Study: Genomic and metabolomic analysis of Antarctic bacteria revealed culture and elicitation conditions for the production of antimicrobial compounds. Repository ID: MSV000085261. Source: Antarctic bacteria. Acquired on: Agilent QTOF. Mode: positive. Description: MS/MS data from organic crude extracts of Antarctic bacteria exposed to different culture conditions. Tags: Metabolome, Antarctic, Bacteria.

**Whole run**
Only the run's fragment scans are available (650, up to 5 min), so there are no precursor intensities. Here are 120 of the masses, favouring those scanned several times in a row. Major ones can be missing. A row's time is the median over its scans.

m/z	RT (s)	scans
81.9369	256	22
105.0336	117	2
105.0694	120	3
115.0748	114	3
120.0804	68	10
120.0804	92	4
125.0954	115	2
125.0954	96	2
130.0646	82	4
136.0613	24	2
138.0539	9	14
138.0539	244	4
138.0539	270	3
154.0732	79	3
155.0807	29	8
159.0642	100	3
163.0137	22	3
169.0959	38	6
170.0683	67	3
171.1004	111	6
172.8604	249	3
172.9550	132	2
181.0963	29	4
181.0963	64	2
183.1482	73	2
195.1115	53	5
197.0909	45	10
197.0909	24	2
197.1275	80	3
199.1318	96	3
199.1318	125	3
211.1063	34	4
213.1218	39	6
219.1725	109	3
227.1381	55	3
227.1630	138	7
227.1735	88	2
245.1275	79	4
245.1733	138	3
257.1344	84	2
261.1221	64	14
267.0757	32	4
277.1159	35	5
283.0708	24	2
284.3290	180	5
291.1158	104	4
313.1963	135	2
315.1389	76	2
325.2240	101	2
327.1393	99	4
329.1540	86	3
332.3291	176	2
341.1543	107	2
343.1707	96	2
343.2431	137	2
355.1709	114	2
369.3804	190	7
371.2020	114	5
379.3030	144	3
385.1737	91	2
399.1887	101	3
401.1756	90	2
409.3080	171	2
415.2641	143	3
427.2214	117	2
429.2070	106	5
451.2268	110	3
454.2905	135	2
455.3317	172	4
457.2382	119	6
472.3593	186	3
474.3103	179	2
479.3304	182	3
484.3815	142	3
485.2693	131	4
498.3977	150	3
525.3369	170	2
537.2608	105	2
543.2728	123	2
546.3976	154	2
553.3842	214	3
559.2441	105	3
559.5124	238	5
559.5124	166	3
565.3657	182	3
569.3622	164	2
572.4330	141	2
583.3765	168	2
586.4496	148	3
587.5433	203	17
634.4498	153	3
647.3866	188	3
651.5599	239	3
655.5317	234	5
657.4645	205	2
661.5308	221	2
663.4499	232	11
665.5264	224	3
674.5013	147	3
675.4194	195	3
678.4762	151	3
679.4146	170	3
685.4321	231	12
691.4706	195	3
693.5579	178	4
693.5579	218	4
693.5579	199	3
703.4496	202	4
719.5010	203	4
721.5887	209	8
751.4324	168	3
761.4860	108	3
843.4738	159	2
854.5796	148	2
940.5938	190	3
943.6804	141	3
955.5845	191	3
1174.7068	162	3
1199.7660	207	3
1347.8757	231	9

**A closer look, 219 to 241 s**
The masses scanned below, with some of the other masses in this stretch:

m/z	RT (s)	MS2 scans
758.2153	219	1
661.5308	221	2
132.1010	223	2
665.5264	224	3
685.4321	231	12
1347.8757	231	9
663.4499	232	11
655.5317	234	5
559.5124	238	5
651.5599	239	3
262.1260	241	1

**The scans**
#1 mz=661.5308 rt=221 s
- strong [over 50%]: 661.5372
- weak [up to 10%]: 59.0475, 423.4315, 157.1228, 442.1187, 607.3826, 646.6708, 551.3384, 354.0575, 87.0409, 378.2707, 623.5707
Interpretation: Tentative composition C39H74NaO6+. A better scan would help confirm this.

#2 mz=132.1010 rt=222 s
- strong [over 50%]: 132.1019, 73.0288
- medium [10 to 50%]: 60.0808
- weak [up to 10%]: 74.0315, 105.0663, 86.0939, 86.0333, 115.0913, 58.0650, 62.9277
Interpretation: Ion formula C6H14NO2+; adduct and structure open. A better scan would help confirm this. (p = 0.98).
Peak formulas, by exact mass: 58.0650: C3H8N+; 60.0808: C3H10N+; 73.0288: C3H5O2+; 132.1019: precursor
Ranked candidates: 17% 2-formyloxyethyl(trimethyl)azanium, C[N+](C)(C)CCOC=O as [M]+; 4% Beta-alanine betaine, C[N+](C)(C)CCC(=O)[O-] as [M+H]+; 79% something else

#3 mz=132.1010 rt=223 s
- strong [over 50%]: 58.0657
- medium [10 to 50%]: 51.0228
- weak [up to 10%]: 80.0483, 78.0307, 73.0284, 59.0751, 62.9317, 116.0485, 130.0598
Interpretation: Ion formula C6H14NO2+; adduct and structure open. (p = 1.00).
Peak formulas, by exact mass: 51.0228: C4H3+; 58.0657: C3H8N+; 73.0284: C3H5O2+; 80.0483: C5H6N+
Ranked candidates: 14% Alanine betaine, CC(C(=O)[O-])[N+](C)(C)C as [M+H]+; 6% (2-methoxy-2-oxoethyl)-trimethylazanium, COC(=O)C[N+](C)(C)C as [M]+; 5% Beta-alanine betaine, C[N+](C)(C)CCC(=O)[O-] as [M+H]+; 3% (3-hydroxy-2-oxopropyl)-trimethylazanium, C[N+](C)(C)CC(=O)CO as [M]+; 72% something else

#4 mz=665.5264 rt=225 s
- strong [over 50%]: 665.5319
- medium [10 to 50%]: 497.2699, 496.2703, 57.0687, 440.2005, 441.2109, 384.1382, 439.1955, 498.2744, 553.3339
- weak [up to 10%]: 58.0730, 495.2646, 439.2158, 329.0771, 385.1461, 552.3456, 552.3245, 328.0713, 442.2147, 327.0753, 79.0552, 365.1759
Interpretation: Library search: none. No confident formula. Low-mass fragments fit 79.0552 C6H7+, 57.0687 C4H9+.

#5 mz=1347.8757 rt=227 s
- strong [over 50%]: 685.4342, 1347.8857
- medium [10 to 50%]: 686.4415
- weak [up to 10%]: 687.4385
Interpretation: Ion formula C84H126NaO8P2+; adduct and structure open. Another ion of the same compound would help confirm this. Some main peaks are unassigned, so the spectrum may be mixed.

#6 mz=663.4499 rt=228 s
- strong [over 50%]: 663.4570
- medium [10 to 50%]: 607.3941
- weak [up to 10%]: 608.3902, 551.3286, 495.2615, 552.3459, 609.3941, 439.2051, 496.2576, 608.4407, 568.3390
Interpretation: [M+H]+ of C42H63O4P, probably Tris(2,4-di-tert-butylphenyl)phosphate, CC(C)(C)c1ccc(OP(=O)(Oc2ccc(C(C)(C)C)cc2C(C)(C)C)Oc2ccc(C(C)(C)C)cc2C(C)(C)C)c(C(C)(C)C)c1. (p = 0.89). Likely class: Organic phosphoric acids and derivatives.
Peak formulas, by exact mass: 439.2051: C26H32O4P+; 495.2615: C30H40O4P+; 551.3286: C34H48O4P+; 607.3941: C38H56O4P+; 663.4570: precursor
Ranked candidates for C42H63O4P [M+H]+: 89% Tris(2,4-di-tert-butylphenyl)phosphate, CC(C)(C)c1ccc(OP(=O)(Oc2ccc(C(C)(C)C)cc2C(C)(C)C)Oc2ccc(C(C)(C)C)cc2C(C)(C)C)c(C(C)(C)C)c1; 11% something else

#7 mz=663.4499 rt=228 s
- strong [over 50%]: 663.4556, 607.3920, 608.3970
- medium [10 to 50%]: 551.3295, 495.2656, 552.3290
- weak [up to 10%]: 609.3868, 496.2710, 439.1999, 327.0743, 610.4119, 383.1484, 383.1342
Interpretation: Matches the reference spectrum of Tris(2,4-di-tert-butylphenyl)phosphate. Formula C42H63O4P, ion [M+H]+, structure CC(C)(C)c1ccc(OP(=O)(Oc2ccc(C(C)(C)C)cc2C(C)(C)C)Oc2ccc(C(C)(C)C)cc2C(C)(C)C)c(C(C)(C)C)c1. (Organic acids and derivatives > Organic phosphoric acids and derivatives).
Peak formulas, by exact mass: 327.0743: C18H16O4P+; 439.1999: C26H32O4P+; 495.2656: C30H40O4P+; 551.3295: C34H48O4P+; 607.3920: C38H56O4P+; 663.4556: precursor

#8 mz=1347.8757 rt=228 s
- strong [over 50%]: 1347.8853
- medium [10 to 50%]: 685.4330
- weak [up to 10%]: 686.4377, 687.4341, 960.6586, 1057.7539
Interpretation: Appears at about the same time as scan 6, and the two masses fit one molecule, C42H63O4P, as [M+H]+ there and [2M+Na]+ here. The ion is then C84H126NaO8P2+.

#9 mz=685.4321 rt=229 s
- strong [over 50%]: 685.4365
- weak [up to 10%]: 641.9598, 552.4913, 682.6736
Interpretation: Appears at about the same time as scan 6, and the two masses fit one molecule, C42H63O4P, as [M+H]+ there and [M+Na]+ here. The ion is then C42H63NaO4P+.

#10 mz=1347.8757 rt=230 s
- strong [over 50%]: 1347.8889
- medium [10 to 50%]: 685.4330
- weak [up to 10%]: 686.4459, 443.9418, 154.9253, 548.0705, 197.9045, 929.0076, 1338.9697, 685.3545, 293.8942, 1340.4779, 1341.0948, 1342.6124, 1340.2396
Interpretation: Appears at about the same time as scan 6, and the two masses fit one molecule, C42H63O4P, as [M+H]+ there and [2M+Na]+ here. The ion is then C84H126NaO8P2+.

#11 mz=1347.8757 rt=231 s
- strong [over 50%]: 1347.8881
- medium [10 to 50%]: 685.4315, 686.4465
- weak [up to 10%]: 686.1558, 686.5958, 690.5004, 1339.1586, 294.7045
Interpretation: Comes out with scan 6, and together they fit one molecule, C42H63O4P, as [M+H]+ there and [2M+Na]+ here. The ion is then C84H126NaO8P2+.

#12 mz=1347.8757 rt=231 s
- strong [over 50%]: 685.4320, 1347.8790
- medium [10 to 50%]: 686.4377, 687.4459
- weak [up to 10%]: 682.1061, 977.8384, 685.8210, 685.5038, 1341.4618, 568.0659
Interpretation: Appears at about the same time as scan 6, and together they fit one molecule, C42H63O4P, as [M+H]+ there and [2M+Na]+ here. So this ion is probably C84H126NaO8P2+.

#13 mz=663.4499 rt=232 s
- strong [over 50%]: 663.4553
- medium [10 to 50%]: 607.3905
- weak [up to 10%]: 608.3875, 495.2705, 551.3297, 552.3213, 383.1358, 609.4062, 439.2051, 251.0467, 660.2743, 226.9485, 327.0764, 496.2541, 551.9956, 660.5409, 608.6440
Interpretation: [M+H]+ of C42H63O4P, probably Tris(2,4-di-tert-butylphenyl)phosphate, CC(C)(C)c1ccc(OP(=O)(Oc2ccc(C(C)(C)C)cc2C(C)(C)C)Oc2ccc(C(C)(C)C)cc2C(C)(C)C)c(C(C)(C)C)c1. (p = 0.85). Likely class: Organic phosphoric acids and derivatives.
Peak formulas, by exact mass: 383.1358: C22H24O4P+; 439.2051: C26H32O4P+; 551.3297: C34H48O4P+; 607.3905: C38H56O4P+; 609.4062: C38H58O4P+; 663.4553: precursor
Ranked candidates for C42H63O4P [M+H]+: 85% Tris(2,4-di-tert-butylphenyl)phosphate, CC(C)(C)c1ccc(OP(=O)(Oc2ccc(C(C)(C)C)cc2C(C)(C)C)Oc2ccc(C(C)(C)C)cc2C(C)(C)C)c(C(C)(C)C)c1; 15% something else

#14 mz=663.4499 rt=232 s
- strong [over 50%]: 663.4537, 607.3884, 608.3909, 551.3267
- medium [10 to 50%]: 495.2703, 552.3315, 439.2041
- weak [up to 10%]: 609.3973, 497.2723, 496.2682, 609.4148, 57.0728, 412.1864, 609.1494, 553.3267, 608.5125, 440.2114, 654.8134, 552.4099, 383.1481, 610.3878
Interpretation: Tris(2,4-di-tert-butylphenyl)phosphate, C42H63O4P, [M+H]+, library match (level 2). SMILES CC(C)(C)c1ccc(OP(=O)(Oc2ccc(C(C)(C)C)cc2C(C)(C)C)Oc2ccc(C(C)(C)C)cc2C(C)(C)C)c(C(C)(C)C)c1.
Peak formulas, by exact mass: 439.2041: C26H32O4P+; 551.3267: C34H48O4P+; 607.3884: C38H56O4P+; 663.4537: precursor

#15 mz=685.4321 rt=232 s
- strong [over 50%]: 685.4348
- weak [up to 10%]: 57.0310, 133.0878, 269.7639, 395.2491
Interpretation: Elutes with scan 6, and the two masses fit one molecule, C42H63O4P, as [M+H]+ there and [M+Na]+ here. The ion is then C42H63NaO4P+.

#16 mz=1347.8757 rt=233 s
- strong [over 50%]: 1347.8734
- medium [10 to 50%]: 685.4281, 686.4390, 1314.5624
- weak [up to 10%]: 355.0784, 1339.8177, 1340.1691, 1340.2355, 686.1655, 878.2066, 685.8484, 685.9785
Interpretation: Comes out with scan 6, and the two masses fit one molecule, C42H63O4P, as [M+H]+ there and [2M+Na]+ here. That would make the ion C84H126NaO8P2+.

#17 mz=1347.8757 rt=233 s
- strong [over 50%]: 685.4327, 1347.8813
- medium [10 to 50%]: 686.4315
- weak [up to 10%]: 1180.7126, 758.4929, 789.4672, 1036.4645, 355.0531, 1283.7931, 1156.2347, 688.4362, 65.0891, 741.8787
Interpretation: Elutes with scan 6, and the two masses fit one molecule, C42H63O4P, as [M+H]+ there and [2M+Na]+ here. That would make the ion C84H126NaO8P2+.

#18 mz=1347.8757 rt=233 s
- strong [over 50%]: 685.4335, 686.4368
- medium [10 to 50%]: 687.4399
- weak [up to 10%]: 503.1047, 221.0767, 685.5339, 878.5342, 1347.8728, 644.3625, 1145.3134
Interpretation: Elutes with scan 6, and together they fit one molecule, C42H63O4P, as [M+H]+ there and [2M+Na]+ here. The ion is then C84H126NaO8P2+.

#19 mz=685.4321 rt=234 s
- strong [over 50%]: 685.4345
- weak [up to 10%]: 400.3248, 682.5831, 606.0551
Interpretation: Elutes with scan 6, and the two masses fit one molecule, C42H63O4P, as [M+H]+ there and [M+Na]+ here. [M+Na]+ of C42H63O4P, probably Tris(2,4-di-tert-butylphenyl)phosphate, CC(C)(C)c1ccc(OP(=O)(Oc2ccc(C(C)(C)C)cc2C(C)(C)C)Oc2ccc(C(C)(C)C)cc2C(C)(C)C)c(C(C)(C)C)c1. (p = 0.80) Likely class: Organic phosphoric acids and derivatives. Another ion of the same compound would help confirm this.

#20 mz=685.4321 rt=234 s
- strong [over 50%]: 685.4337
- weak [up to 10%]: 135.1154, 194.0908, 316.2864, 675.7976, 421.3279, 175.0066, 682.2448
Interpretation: Comes out with scan 6, and together they fit one molecule, C42H63O4P, as [M+H]+ there and [M+Na]+ here. That would make the ion C42H63NaO4P+.

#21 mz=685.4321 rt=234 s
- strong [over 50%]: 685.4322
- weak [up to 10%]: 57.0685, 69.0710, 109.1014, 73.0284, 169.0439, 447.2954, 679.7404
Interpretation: Elutes with scan 6, and the two masses fit one molecule, C42H63O4P, as [M+H]+ there and [M+Na]+ here. [M+Na]+ of C42H63O4P, probably Tris(2,4-di-tert-butylphenyl)phosphate, CC(C)(C)c1ccc(OP(=O)(Oc2ccc(C(C)(C)C)cc2C(C)(C)C)Oc2ccc(C(C)(C)C)cc2C(C)(C)C)c(C(C)(C)C)c1. (p = 0.78). Likely class: Organic phosphoric acids and derivatives. Another ion of the same compound would help confirm this.
Peak formulas, by exact mass: 57.0685: C4H9+ from *C(C)(C)C; 69.0710: C5H9+; 109.1014: C8H13+; 447.2954: C25H45NaO3P+; 685.4322: precursor

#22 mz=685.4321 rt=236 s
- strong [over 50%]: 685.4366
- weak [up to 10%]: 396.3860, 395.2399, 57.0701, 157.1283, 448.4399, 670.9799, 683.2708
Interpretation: Appears at about the same time as scan 6, and together they fit one molecule, C42H63O4P, as [M+H]+ there and [M+Na]+ here. That would make the ion C42H63NaO4P+.

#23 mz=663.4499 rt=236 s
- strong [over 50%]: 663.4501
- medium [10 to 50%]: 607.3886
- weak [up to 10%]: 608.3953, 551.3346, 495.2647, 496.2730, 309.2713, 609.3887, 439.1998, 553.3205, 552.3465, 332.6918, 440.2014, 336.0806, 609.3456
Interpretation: [M+H]+ of C42H63O4P, probably Tris(2,4-di-tert-butylphenyl)phosphate, CC(C)(C)c1ccc(OP(=O)(Oc2ccc(C(C)(C)C)cc2C(C)(C)C)Oc2ccc(C(C)(C)C)cc2C(C)(C)C)c(C(C)(C)C)c1. (p = 0.86). Likely class: Organic phosphoric acids and derivatives.
Peak formulas, by exact mass: 439.1998: C26H32O4P+; 495.2647: C30H40O4P+; 607.3886: C38H56O4P+; 663.4501: precursor
Ranked candidates for C42H63O4P [M+H]+: 86% Tris(2,4-di-tert-butylphenyl)phosphate, CC(C)(C)c1ccc(OP(=O)(Oc2ccc(C(C)(C)C)cc2C(C)(C)C)Oc2ccc(C(C)(C)C)cc2C(C)(C)C)c(C(C)(C)C)c1; 14% something else

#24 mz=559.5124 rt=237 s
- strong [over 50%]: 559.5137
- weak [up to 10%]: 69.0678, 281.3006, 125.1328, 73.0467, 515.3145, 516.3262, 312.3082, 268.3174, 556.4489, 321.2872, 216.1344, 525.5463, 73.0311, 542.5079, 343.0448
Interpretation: Ion formula C34H68N2NaO2+; adduct and structure open. Another ion of the same compound would help confirm this.

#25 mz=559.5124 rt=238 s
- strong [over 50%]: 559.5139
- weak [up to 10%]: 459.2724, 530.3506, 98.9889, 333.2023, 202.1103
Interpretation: Ion formula C34H68N2NaO2+; adduct and structure open. Another ion of the same compound would help confirm this.

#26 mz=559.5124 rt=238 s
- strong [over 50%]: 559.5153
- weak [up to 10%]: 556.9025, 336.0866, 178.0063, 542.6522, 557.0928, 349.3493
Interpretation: Ion formula C34H68N2NaO2+; adduct and structure open. Another ion of the same compound would help confirm this.

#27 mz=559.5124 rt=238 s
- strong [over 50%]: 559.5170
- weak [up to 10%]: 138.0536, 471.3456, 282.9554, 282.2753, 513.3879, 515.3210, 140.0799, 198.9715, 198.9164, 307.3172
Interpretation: Ion formula C34H68N2NaO2+; adduct and structure open. Another ion of the same compound would help confirm this.

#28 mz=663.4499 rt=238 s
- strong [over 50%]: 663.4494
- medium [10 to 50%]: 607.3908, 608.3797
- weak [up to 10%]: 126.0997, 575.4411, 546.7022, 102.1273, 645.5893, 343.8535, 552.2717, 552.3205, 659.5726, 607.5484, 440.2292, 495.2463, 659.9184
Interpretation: Ion formula C42H64O4P+; adduct and structure open. A better scan would help confirm this.

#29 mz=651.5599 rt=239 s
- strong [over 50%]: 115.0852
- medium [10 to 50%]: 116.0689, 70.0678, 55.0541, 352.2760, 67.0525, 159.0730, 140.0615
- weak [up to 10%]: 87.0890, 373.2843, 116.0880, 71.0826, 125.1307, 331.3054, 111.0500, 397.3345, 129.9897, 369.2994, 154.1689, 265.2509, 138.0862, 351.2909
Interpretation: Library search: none. No confident formula. Low-mass fragments fit 125.1307 C9H17+, 116.0689 C5H10NO2+, 115.0852 C5H11N2O+, 55.0541 C4H7+.

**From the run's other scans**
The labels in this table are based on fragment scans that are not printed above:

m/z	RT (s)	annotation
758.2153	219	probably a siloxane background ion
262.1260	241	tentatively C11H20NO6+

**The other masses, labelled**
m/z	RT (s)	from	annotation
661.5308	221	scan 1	tentatively C39H74NaO6+
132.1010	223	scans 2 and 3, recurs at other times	probably C6H14NO2+ (perhaps background, or a peak's tail)
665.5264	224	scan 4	not assigned
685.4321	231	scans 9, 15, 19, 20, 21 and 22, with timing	probably [M+Na]+ of the molecule that gives 663.4499 (likely Tris(2,4-di-tert-butylphenyl)phosphate), usually a lab contaminant
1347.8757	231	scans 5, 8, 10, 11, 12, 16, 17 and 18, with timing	probably [2M+Na]+ of the molecule that gives 663.4499 (likely Tris(2,4-di-tert-butylphenyl)phosphate), usually a lab contaminant
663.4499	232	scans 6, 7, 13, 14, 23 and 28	likely Tris(2,4-di-tert-butylphenyl)phosphate, C42H63O4P [M+H]+, usually a lab contaminant
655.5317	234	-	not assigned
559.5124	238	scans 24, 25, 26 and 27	probably C34H68N2NaO2+
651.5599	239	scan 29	not assigned

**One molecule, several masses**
- At 232 s, 3 masses probably come from one molecule, likely Tris(2,4-di-tert-butylphenyl)phosphate (C42H63O4P), usually a lab contaminant: 663.4499 [M+H]+, 685.4321 [M+Na]+ and 1347.8757 [2M+Na]+.